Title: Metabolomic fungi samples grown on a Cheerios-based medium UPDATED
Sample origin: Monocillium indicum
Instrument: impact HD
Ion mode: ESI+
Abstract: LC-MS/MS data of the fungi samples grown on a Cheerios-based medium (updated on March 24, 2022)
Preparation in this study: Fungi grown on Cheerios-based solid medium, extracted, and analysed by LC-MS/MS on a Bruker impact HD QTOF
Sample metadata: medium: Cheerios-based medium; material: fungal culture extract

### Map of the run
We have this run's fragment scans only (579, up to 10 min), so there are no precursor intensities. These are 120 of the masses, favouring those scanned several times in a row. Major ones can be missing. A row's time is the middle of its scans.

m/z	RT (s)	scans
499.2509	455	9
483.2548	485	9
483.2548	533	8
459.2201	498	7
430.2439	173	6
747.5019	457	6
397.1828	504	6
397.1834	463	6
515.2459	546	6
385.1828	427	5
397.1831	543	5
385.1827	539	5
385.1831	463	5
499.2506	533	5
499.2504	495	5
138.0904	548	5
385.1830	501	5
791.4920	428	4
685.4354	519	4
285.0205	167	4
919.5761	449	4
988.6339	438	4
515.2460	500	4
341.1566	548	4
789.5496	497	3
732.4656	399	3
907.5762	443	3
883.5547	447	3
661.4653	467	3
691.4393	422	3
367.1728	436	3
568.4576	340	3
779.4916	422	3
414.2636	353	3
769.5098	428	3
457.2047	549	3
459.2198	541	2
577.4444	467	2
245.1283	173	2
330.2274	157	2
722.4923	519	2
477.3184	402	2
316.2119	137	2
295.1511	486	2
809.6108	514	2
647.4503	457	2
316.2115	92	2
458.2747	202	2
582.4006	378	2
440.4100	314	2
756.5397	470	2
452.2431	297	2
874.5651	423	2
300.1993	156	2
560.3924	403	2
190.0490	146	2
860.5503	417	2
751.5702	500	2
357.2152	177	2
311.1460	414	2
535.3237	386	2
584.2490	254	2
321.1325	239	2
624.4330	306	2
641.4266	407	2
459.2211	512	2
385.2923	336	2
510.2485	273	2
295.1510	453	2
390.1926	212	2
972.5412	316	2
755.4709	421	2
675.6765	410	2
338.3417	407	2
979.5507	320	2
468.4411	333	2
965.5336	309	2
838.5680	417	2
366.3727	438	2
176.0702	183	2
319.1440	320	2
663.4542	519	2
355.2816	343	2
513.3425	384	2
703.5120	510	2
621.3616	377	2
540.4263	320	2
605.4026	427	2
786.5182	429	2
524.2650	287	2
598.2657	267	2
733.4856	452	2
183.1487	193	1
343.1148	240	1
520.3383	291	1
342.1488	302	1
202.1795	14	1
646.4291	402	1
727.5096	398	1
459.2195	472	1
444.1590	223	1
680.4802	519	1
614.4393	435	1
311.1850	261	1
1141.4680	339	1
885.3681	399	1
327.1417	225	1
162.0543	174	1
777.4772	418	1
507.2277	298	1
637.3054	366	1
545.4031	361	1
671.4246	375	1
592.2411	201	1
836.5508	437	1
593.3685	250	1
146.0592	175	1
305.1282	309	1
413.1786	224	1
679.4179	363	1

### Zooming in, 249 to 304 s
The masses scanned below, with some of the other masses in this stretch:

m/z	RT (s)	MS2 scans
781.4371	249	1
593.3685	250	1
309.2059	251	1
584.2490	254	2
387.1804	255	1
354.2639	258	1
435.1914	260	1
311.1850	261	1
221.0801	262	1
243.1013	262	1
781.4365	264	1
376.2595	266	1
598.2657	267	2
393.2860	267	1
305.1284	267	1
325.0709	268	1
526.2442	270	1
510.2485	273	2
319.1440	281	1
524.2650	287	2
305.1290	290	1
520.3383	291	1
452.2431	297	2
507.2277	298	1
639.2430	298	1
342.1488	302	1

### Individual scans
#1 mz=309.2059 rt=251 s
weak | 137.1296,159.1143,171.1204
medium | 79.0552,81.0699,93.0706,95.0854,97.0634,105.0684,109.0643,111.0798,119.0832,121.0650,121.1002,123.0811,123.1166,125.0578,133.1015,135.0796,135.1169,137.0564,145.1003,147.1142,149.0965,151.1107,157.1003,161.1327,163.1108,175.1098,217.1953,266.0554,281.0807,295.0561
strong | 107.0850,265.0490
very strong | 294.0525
Best ion formula, uncertain: C18H29O4+. Some main peaks are unassigned, so the spectrum may be mixed.

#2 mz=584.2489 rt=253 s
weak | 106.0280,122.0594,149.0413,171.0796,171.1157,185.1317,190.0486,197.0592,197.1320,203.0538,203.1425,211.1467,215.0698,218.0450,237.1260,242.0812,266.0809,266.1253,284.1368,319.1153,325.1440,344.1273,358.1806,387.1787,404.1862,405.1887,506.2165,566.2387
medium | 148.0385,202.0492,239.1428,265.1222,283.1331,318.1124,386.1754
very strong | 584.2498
Putatively Pyripyropene A (C31H37NO10, [M+H]+): CC(=O)OCC1(C)C(OC(C)=O)CCC2(C)C1CC(OC(C)=O)C1(C)Oc3cc(-c4cccnc4)oc(=O)c3C(O)C21. (Lipids and lipid-like molecules > Steroids and steroid derivatives).
Peak assignments:
  m/z 106.0280 C6H4NO+
  m/z 122.0594 C7H8NO+
  m/z 148.0385 C8H6NO2+
  m/z 171.0796 C12H11O+
  m/z 171.1157 C13H15+
  m/z 185.1317 C14H17+
  m/z 190.0486 C10H8NO3+
  m/z 197.0592 C13H9O2+
  m/z 197.1320 C15H17+
  m/z 202.0492 C11H8NO3+
  m/z 203.1425 C14H19O+
  m/z 211.1467 C16H19+
  m/z 215.0698 C13H11O3+
  m/z 237.1260 C17H17O+
  m/z 239.1428 C17H19O+
  m/z 265.1222 C18H17O2+
  m/z 266.0809 C16H12NO3+
  m/z 283.1331 C18H19O3+
  m/z 318.1124 C20H16NO3+
  m/z 344.1273 C22H18NO3+
  m/z 386.1754 C25H24NO3+ loss of C6H14O7
  m/z 404.1862 C25H26NO4+ loss of C6H12O6
  m/z 506.2165 C29H32NO7+ loss of C2H6O3
  m/z 566.2387 C31H36NO9+ loss of H2O
  m/z 584.2498 C31H38NO10+ (precursor)

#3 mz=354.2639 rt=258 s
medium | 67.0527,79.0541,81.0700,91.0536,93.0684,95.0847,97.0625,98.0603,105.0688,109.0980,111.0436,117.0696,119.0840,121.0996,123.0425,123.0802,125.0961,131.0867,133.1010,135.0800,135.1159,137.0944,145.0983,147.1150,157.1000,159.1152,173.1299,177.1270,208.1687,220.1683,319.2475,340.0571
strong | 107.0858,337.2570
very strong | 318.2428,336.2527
C20H36NO4+; most likely C20H35NO4 as [M+H]+. No structure assigned.
Peak assignments:
  m/z 79.0541 C6H7+
  m/z 81.0700 C6H9+
  m/z 91.0536 C7H7+
  m/z 95.0847 C7H11+
  m/z 98.0603 C5H8NO+
  m/z 105.0688 C8H9+
  m/z 107.0858 C8H11+
  m/z 111.0436 C6H7O2+
  m/z 117.0696 C9H9+
  m/z 125.0961 C8H13O+
  m/z 133.1010 C10H13+
  m/z 135.0800 C9H11O+
  m/z 135.1159 C10H15+
  m/z 157.1000 C12H13+
  m/z 159.1152 C12H15+
  m/z 177.1270 C12H17O+ loss of C8H19NO3
  m/z 208.1687 C13H22NO+ loss of C7H14O3
  m/z 220.1683 C14H22NO+ loss of C6H14O3
  m/z 318.2428 C20H32NO2+ loss of 2 H2O
  m/z 336.2527 C20H34NO3+ loss of H2O

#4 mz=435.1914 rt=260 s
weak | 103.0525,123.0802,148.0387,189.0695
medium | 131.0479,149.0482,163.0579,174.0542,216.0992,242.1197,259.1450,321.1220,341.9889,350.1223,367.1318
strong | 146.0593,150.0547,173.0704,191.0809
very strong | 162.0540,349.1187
The ion is C25H27N2O5+. Likely class: Carboxylic acids and derivatives.
Peak assignments:
  m/z 131.0479 C9H7O+
  m/z 146.0593 C9H8NO+
  m/z 148.0387 C8H6NO2+
  m/z 150.0547 C8H8NO2+
  m/z 162.0540 C9H8NO2+
  m/z 173.0704 C10H9N2O+
  m/z 174.0542 C10H8NO2+
  m/z 189.0695 C15H9+
  m/z 191.0809 C10H11N2O2+
  m/z 321.1220 C19H17N2O3+ loss of C6H10O2

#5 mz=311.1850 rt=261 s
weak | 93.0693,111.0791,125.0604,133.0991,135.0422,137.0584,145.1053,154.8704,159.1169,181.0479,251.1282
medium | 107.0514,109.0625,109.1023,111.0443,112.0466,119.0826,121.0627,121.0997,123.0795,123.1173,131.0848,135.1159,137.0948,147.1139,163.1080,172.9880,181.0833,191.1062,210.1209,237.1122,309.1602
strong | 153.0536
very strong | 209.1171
The ion is C17H27O5+.
Peak assignments:
  m/z 93.0693 C7H9+
  m/z 111.0443 C6H7O2+
  m/z 111.0791 C7H11O+
  m/z 121.0997 C9H13+ loss of C8H14O5
  m/z 123.1173 C9H15+ loss of C8H12O5
  m/z 131.0848 C10H11+ loss of C7H16O5
  m/z 135.1159 C10H15+ loss of C7H12O5
  m/z 137.0948 C9H13O+ loss of C8H14O4
  m/z 153.0536 C8H9O3+ loss of C9H18O2
  m/z 159.1169 C12H15+ loss of C5H12O5
  m/z 181.0479 C9H9O4+ loss of C8H18O
  m/z 191.1062 C12H15O2+ loss of C5H12O3
  m/z 209.1171 C12H17O3+ loss of C5H10O2
  m/z 237.1122 C13H17O4+ loss of C4H10O
  m/z 251.1282 C14H19O4+ loss of C3H8O

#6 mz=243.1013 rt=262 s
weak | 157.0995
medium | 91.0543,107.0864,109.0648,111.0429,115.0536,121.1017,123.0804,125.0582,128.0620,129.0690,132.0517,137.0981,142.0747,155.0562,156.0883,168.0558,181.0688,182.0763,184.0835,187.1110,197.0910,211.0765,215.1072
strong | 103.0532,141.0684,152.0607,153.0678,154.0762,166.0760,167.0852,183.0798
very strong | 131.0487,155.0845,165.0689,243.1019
C15H15O3+; most likely C15H14O3 as [M+H]+. No structure assigned. Likely class: Kavalactones.
Peak assignments:
  m/z 91.0543 C7H7+ loss of C8H8O3
  m/z 103.0532 C8H7+ loss of C7H8O3
  m/z 109.0648 C7H9O+ loss of C8H6O2
  m/z 111.0429 C6H7O2+ loss of C9H8O
  m/z 115.0536 C9H7+ loss of C6H8O3
  m/z 125.0582 C7H9O2+ loss of C8H6O
  m/z 128.0620 C10H8+•
  m/z 129.0690 C10H9+ loss of C5H6O3
  m/z 131.0487 C9H7O+ loss of C6H8O2
  m/z 141.0684 C11H9+ loss of C4H6O3
  m/z 152.0607 C12H8+•
  m/z 154.0762 C12H10+•
  m/z 155.0845 C12H11+ loss of C3H4O3
  m/z 165.0689 C13H9+ loss of C2H6O3
  m/z 167.0852 C13H11+ loss of C2H4O3
  m/z 168.0558 C12H8O+•
  m/z 183.0798 C13H11O+ loss of C2H4O2
  m/z 187.1110 C13H15O+ loss of C2O2
  m/z 243.1019 C15H15O3+ (precursor)
Candidates for C15H14O3 [M+H]+, with the chance of each:
  Penstyrylpyrone, COc1cc(C=Cc2ccccc2)oc(=O)c1C, p=48%
  5-methoxy-7-[(E)-2-phenylethenyl]-3H-oxepin-2-one, COC1=CCC(=O)OC(C=Cc2ccccc2)=C1, p=5%
  other, p=47%

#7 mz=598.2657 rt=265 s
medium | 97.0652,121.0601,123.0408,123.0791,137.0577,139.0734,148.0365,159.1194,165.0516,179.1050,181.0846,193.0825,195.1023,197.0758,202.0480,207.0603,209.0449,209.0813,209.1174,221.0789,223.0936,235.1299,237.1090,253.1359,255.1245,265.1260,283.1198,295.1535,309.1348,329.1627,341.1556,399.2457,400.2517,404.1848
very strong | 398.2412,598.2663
C32H40NO10+; most likely C32H39NO10 as [M+H]+. No structure assigned. Likely class: Steroids and steroid derivatives. This scan alone may not settle the call.
Peak assignments:
  m/z 97.0652 C6H9O+
  m/z 179.1050 C11H15O2+
  m/z 195.1023 C14H13N+•
  m/z 202.0480 C11H8NO3+
  m/z 209.1174 C12H17O3+
  m/z 221.0789 C12H13O4+
  m/z 265.1260 C11H21O7+
  m/z 295.1535 C16H23O5+
  m/z 309.1348 C19H19NO3+•
  m/z 398.2412 C25H34O4+•
  m/z 404.1848 C25H26NO4+ loss of C7H14O6
  m/z 598.2663 C32H40NO10+ (precursor)
Candidates for C32H39NO10 [M+H]+, with the chance of each:
  Pyripyropene B, CCC(=O)OCC1(C)C(OC(C)=O)CCC2(C)C1CC(OC(C)=O)C1(C)Oc3cc(-c4cccnc4)oc(=O)c3C(O)C21, p=13%
  Pyripyropene D, CCC(=O)OC1CCC2(C)C(CC(OC(C)=O)C3(C)Oc4cc(-c5cccnc5)oc(=O)c4C(O)C23)C1(C)COC(C)=O, p=10%
  Pyripyropene C, CCC(=O)OC1CC2C(C)(COC(C)=O)C(OC(C)=O)CCC2(C)C2C(O)c3c(cc(-c4cccnc4)oc3=O)OC12C, p=8%
  other, p=69%

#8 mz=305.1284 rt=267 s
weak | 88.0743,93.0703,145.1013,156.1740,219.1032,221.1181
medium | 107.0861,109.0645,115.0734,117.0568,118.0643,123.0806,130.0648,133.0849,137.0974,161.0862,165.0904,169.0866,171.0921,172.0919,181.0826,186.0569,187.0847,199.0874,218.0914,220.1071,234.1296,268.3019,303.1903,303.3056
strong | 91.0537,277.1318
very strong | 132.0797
[M+H]+ of C19H16N2O2; a weak lead is 3,6-dibenzylidene-1-methylpiperazine-2,5-dione, Cn1c(=Cc2ccccc2)c(O)nc(=Cc2ccccc2)c1=O or something close to it.
Peak assignments:
  m/z 91.0537 C7H7+
  m/z 93.0703 C7H9+
  m/z 109.0645 C7H9O+ loss of C12H8N2O
  m/z 117.0568 C8H7N+•
  m/z 118.0643 C8H8N+ loss of C11H9NO2
  m/z 130.0648 C9H8N+ loss of C10H9NO2
  m/z 132.0797 C9H10N+ loss of C10H7NO2
  m/z 145.1013 C11H13+ loss of C8H4N2O2
  m/z 187.0847 C11H11N2O+ loss of C8H6O
  m/z 277.1318 C18H17N2O+ loss of CO
Candidates for C19H16N2O2 [M+H]+, with the chance of each:
  3,6-dibenzylidene-1-methylpiperazine-2,5-dione, Cn1c(=Cc2ccccc2)c(O)nc(=Cc2ccccc2)c1=O, p=41%
  other, p=59%

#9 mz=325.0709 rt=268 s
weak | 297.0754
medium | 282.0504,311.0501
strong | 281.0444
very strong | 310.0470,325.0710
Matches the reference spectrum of Sterigmatocystin. Formula C18H12O6, ion [M+H]+, structure COc1cc2c(c3oc4cccc(O)c4c(=O)c13)C1C=COC1O2. Class: Sterigmatocystins.
Peak assignments:
  m/z 281.0444 C16H9O5+ loss of C2H4O
  m/z 297.0754 C17H13O5+ loss of CO
  m/z 310.0470 C17H10O6+•
  m/z 325.0710 C18H13O6+ (precursor)

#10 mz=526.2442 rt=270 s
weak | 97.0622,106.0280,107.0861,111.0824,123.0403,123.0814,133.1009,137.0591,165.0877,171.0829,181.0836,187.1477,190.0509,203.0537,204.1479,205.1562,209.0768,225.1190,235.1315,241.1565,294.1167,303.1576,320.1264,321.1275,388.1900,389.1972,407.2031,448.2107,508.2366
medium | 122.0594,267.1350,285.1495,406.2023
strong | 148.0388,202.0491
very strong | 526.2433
C29H36NO8+; most likely C29H35NO8 as [M+H]+. No structure assigned. Likely class: Steroids and steroid derivatives.
Peak assignments:
  m/z 106.0280 C6H4NO+
  m/z 107.0861 C8H11+
  m/z 122.0594 C7H8NO+
  m/z 133.1009 C10H13+
  m/z 148.0388 C8H6NO2+
  m/z 187.1477 C14H19+
  m/z 202.0491 C11H8NO3+
  m/z 235.1315 C14H19O3+
  m/z 241.1565 C17H21O+
  m/z 285.1495 C21H19N+•
  m/z 294.1167 C11H20NO8+
  m/z 303.1576 C18H23O4+
  m/z 320.1264 C20H18NO3+
  m/z 388.1900 C25H26NO3+ loss of C4H10O5
  m/z 389.1972 C25H27NO3+•
  m/z 448.2107 C27H30NO5+ loss of C2H6O3
  m/z 526.2433 C29H36NO8+ (precursor)
Candidates for C29H35NO8 [M+H]+, with the chance of each:
  CC(=O)OCC1(C)C(OC(C)=O)CCC2(C)C3C(O)c4c(cc(-c5cccnc5)oc4=O)OC3(C)CCC12, p=35%
  CC1(COC(=O)C2CC2)C(O)CCC2(C)C1CC(O)C1(C)Oc3cc(-c4cccnc4)oc(=O)c3C(O)C21, p=7%
  other, p=58%

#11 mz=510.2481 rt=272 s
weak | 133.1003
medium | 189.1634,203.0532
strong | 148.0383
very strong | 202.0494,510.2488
The ion is C29H36NO7+. Likely class: Steroids and steroid derivatives.
Peak assignments:
  m/z 133.1003 C10H13+
  m/z 148.0383 C8H6NO2+
  m/z 189.1634 C14H21+
  m/z 202.0494 C11H8NO3+
  m/z 510.2488 C29H36NO7+ (precursor)

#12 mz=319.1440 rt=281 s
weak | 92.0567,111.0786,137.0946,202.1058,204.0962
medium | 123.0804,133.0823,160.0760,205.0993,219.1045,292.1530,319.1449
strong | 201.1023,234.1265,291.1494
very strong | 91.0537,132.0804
C20H19N2O2+; most likely C20H18N2O2 as [M+H]+. No structure assigned.
Peak assignments:
  m/z 91.0537 C7H7+
  m/z 132.0804 C9H10N+ loss of C11H9NO2
  m/z 137.0946 C9H13O+ loss of C11H6N2O
  m/z 160.0760 C10H10NO+ loss of C10H9NO
  m/z 201.1023 C12H13N2O+ loss of C8H6O
  m/z 205.0993 C16H13+ loss of C4H6N2O2
  m/z 219.1045 C16H13N+•
  m/z 234.1265 C17H16N+ loss of C3H3NO2
  m/z 291.1494 C19H19N2O+ loss of CO
  m/z 319.1449 C20H19N2O2+ (precursor)
Candidates for C20H18N2O2 [M+H]+, with the chance of each:
  3,6-dibenzylidene-1,4-dimethylpiperazine-2,5-dione, Cn1c(=O)c(=Cc2ccccc2)n(C)c(=O)c1=Cc1ccccc1, p=48%
  other, p=52%

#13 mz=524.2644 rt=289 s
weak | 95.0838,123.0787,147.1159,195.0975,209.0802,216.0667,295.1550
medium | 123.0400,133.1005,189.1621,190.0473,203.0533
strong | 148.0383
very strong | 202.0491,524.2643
C30H38NO7+; most likely C30H37NO7 as [M+H]+. No structure assigned. Likely class: Steroids and steroid derivatives.
Peak assignments:
  m/z 133.1005 C10H13+
  m/z 147.1159 C11H15+
  m/z 148.0383 C8H6NO2+
  m/z 189.1621 C14H21+
  m/z 202.0491 C11H8NO3+
  m/z 524.2643 C30H38NO7+ (precursor)
Candidates for C30H37NO7 [M+H]+, with the chance of each:
  Pyripyropene R, CCC(=O)OC1CCC2(C)C3Cc4c(cc(-c5cccnc5)oc4=O)OC3(C)CCC2C1(C)COC(C)=O, p=24%
  Pyripyropene P, CCC(=O)OCC1(C)C(OC(C)=O)CCC2(C)C3Cc4c(cc(-c5cccnc5)oc4=O)OC3(C)CCC12, p=10%
  other, p=66%

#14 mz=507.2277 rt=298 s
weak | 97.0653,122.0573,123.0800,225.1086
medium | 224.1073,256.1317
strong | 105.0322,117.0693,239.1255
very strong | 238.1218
Formula C32H30N2O4, ion [M+H]+. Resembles Asperphenamate (O=C(NC(COC(=O)C(Cc1ccccc1)NC(=O)c1ccccc1)Cc1ccccc1)c1ccccc1) but not peak for peak; possibly an isomer. Class: Carboxylic acids and derivatives.
Peak assignments:
  m/z 105.0322 C7H5O+
  m/z 117.0693 C9H9+
  m/z 224.1073 C15H14NO+
  m/z 238.1218 C16H16NO+
  m/z 256.1317 C16H18NO2+

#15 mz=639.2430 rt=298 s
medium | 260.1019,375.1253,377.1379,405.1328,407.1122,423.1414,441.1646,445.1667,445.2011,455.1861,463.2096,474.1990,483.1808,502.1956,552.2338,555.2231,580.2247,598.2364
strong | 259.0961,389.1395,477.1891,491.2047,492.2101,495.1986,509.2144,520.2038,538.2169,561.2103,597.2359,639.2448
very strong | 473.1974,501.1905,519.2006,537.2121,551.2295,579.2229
Level 3: C34H38O12 | [M+H]+ | CC(=O)OC1(C)C(=O)C2=COC3(C=C2C(=C2C(=O)C(C)(OC(C)=O)C(=O)C4=COC5(CCCC(C)O5)CC42)C1=O)CCCC(C)O3 or isomer.
Peak assignments:
  m/z 259.0961 C15H15O4+
  m/z 375.1253 C16H23O10+
  m/z 377.1379 C23H21O5+
  m/z 405.1328 C24H21O6+
  m/z 423.1414 C24H23O7+
  m/z 455.1861 C29H27O5+ loss of C5H12O7
  m/z 463.2096 C28H31O6+ loss of C6H8O6
  m/z 473.1974 C22H33O11+ loss of C12H6O
  m/z 477.1891 C28H29O7+ loss of C6H10O5
  m/z 491.2047 C29H31O7+ loss of C5H8O5
  m/z 495.1986 C28H31O8+ loss of C6H8O4
  m/z 501.1905 C30H29O7+ loss of C4H10O5
  m/z 509.2144 C29H33O8+ loss of C5H6O4
  m/z 519.2006 C30H31O8+ loss of C4H8O4
  m/z 537.2121 C30H33O9+ loss of C4H6O3
  m/z 555.2231 C30H35O10+ loss of C4H4O2
  m/z 561.2103 C32H33O9+ loss of C2H6O3
  m/z 579.2229 C32H35O10+ loss of C2H4O2
  m/z 639.2448 C34H39O12+ (precursor)

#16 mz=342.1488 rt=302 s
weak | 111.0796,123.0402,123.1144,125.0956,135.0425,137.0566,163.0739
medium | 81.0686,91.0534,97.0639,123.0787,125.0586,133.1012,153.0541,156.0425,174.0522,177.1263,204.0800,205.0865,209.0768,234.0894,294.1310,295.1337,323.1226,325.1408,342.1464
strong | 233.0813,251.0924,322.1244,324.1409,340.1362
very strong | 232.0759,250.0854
C23H20NO2+; most likely C23H19NO2 as [M+H]+. No structure assigned.
Peak assignments:
  m/z 81.0686 C6H9+
  m/z 91.0534 C7H7+
  m/z 97.0639 C6H9O+
  m/z 111.0796 C7H11O+
  m/z 125.0586 C7H9O2+
  m/z 133.1012 C10H13+
  m/z 135.0425 C8H7O2+
  m/z 163.0739 C10H11O2+ loss of C13H9N
  m/z 204.0800 C15H10N+ loss of C8H10O2
  m/z 205.0865 C15H11N+•
  m/z 232.0759 C16H10NO+ loss of C7H10O
  m/z 234.0894 C16H12NO+ loss of C7H8O
  m/z 250.0854 C16H12NO2+ loss of C7H8
  m/z 251.0924 C16H13NO2+•
  m/z 342.1464 C23H20NO2+ (precursor)

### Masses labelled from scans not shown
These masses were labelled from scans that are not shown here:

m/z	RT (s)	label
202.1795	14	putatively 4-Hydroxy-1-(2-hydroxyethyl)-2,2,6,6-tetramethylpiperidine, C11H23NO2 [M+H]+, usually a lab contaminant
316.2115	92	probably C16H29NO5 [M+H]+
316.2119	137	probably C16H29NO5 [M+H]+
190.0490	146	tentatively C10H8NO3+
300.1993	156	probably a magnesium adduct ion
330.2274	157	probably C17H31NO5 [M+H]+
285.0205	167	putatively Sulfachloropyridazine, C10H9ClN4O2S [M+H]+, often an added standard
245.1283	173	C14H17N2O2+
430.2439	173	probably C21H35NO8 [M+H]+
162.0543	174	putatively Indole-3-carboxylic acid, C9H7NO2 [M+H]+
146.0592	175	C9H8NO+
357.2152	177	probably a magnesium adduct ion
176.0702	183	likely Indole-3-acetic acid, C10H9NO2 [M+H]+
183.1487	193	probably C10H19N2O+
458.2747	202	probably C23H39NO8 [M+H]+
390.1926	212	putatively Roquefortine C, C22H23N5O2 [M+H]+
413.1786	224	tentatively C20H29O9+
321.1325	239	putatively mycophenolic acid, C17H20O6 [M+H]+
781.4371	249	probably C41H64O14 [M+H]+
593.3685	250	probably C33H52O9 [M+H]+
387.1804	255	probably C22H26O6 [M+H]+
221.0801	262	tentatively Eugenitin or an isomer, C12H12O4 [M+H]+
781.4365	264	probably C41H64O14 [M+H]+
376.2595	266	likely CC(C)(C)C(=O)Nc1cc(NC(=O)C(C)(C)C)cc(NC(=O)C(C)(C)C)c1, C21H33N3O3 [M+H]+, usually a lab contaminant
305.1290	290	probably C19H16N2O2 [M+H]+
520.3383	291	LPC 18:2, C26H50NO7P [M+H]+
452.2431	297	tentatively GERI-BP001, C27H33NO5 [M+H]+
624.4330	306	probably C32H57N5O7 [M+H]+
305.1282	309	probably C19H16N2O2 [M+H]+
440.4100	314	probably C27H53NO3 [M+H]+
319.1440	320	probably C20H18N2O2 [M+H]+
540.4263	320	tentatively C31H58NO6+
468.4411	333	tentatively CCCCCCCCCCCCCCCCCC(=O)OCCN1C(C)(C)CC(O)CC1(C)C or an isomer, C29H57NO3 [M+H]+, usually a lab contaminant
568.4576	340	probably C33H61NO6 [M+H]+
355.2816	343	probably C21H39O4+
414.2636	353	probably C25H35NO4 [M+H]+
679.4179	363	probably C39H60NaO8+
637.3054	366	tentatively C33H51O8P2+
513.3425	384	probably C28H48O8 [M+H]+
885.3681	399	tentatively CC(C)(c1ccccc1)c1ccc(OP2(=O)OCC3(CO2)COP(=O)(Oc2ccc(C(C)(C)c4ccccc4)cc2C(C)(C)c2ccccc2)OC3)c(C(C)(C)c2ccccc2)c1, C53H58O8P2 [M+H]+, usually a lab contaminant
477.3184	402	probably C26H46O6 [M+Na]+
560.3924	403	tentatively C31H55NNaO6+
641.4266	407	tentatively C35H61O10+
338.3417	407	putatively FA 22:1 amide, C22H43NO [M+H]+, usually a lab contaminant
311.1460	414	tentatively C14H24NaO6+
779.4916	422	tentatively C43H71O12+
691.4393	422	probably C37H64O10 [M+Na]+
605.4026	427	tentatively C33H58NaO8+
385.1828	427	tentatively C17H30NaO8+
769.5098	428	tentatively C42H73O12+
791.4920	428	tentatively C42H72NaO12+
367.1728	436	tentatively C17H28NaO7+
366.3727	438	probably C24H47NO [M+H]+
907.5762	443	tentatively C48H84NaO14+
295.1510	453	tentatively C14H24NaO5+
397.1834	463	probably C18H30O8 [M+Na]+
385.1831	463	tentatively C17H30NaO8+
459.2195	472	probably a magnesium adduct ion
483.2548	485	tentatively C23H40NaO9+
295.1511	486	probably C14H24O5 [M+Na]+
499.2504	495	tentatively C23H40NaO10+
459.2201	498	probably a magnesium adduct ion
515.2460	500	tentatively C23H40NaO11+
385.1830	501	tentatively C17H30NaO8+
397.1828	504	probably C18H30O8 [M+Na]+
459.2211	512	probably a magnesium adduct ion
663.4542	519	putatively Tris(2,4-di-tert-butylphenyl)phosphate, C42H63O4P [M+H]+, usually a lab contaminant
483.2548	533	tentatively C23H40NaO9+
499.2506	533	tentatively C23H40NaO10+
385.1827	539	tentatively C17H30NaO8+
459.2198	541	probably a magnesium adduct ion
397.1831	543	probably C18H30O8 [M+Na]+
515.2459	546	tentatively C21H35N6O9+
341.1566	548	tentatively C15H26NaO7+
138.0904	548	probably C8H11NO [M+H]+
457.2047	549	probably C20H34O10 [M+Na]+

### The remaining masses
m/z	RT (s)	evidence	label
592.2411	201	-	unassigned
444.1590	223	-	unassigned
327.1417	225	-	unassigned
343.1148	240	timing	probably [M+Na]+ of the molecule that gives 321.1325 (putatively mycophenolic acid)
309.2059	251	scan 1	tentatively C18H29O4+ (the spectrum may be mixed)
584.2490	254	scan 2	putatively Pyripyropene A, C31H37NO10 [M+H]+
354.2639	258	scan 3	probably C20H35NO4 [M+H]+
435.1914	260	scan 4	C25H27N2O5+
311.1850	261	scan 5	C17H27O5+
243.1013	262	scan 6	probably C15H14O3 [M+H]+
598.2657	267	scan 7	probably C32H39NO10 [M+H]+
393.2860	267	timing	probably [M+NH4]+ of the molecule that gives 376.2595 (C21H33N3O3), usually a lab contaminant
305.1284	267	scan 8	tentatively 3,6-dibenzylidene-1-methylpiperazine-2,5-dione or an isomer, C19H16N2O2 [M+H]+
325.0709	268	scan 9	putatively Sterigmatocystin, C18H12O6 [M+H]+
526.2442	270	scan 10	probably C29H35NO8 [M+H]+
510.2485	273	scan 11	C29H36NO7+
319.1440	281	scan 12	probably C20H18N2O2 [M+H]+
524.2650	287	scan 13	probably C30H37NO7 [M+H]+
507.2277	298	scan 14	tentatively Asperphenamate or an isomer, C32H30N2O4 [M+H]+
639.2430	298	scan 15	tentatively CC(=O)OC1(C)C(=O)C2=COC3(C=C2C(=C2C(=O)C(C)(OC(C)=O)C(=O)C4=COC5(CCCC(C)O5)CC42)C1=O)CCCC(C)O3 or an isomer, C34H38O12 [M+H]+
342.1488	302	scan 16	probably C23H19NO2 [M+H]+
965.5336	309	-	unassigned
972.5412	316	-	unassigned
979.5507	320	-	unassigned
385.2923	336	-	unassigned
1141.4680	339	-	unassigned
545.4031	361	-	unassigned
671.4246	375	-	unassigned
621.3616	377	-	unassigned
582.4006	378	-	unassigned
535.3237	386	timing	probably [M+Na]+ of the molecule that gives 513.3425 (C28H48O8)
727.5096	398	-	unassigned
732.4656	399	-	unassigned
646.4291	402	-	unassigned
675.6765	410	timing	probably [2M+H]+ of the molecule that gives 338.3417 (putatively FA 22:1 amide), usually a lab contaminant
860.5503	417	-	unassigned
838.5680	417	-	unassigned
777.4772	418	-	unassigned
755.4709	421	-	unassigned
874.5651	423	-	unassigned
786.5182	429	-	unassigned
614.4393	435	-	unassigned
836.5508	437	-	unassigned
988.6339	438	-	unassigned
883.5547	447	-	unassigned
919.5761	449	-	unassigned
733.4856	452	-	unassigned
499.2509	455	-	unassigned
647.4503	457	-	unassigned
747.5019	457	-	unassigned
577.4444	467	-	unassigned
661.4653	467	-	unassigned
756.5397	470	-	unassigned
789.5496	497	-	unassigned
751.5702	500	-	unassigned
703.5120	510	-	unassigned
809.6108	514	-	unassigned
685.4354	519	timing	probably [M+Na]+ of the molecule that gives 663.4542 (putatively Tris(2,4-di-tert-butylphenyl)phosphate), usually a lab contaminant
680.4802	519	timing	probably [M+NH4]+ of the molecule that gives 663.4542 (putatively Tris(2,4-di-tert-butylphenyl)phosphate), usually a lab contaminant
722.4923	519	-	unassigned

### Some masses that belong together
- At 239 s, 2 masses probably come from one molecule, putatively mycophenolic acid (C17H20O6): 321.1325 [M+H]+ and 343.1148 [M+Na]+.
- At 266 s, 2 masses probably come from one molecule, likely CC(C)(C)C(=O)Nc1cc(NC(=O)C(C)(C)C)cc(NC(=O)C(C)(C)C)c1 (C21H33N3O3), usually a lab contaminant: 376.2595 [M+H]+ and 393.2860 [M+NH4]+.
- At 384 s, 2 masses probably come from one molecule, C28H48O8: 513.3425 [M+H]+ and 535.3237 [M+Na]+.
- At 407 s, 2 masses probably come from one molecule, putatively FA 22:1 amide (C22H43NO), usually a lab contaminant: 338.3417 [M+H]+ and 675.6765 [2M+H]+.
- At 519 s, 3 masses probably come from one molecule, putatively Tris(2,4-di-tert-butylphenyl)phosphate (C42H63O4P), usually a lab contaminant: 663.4542 [M+H]+, 685.4354 [M+Na]+ and 680.4802 [M+NH4]+.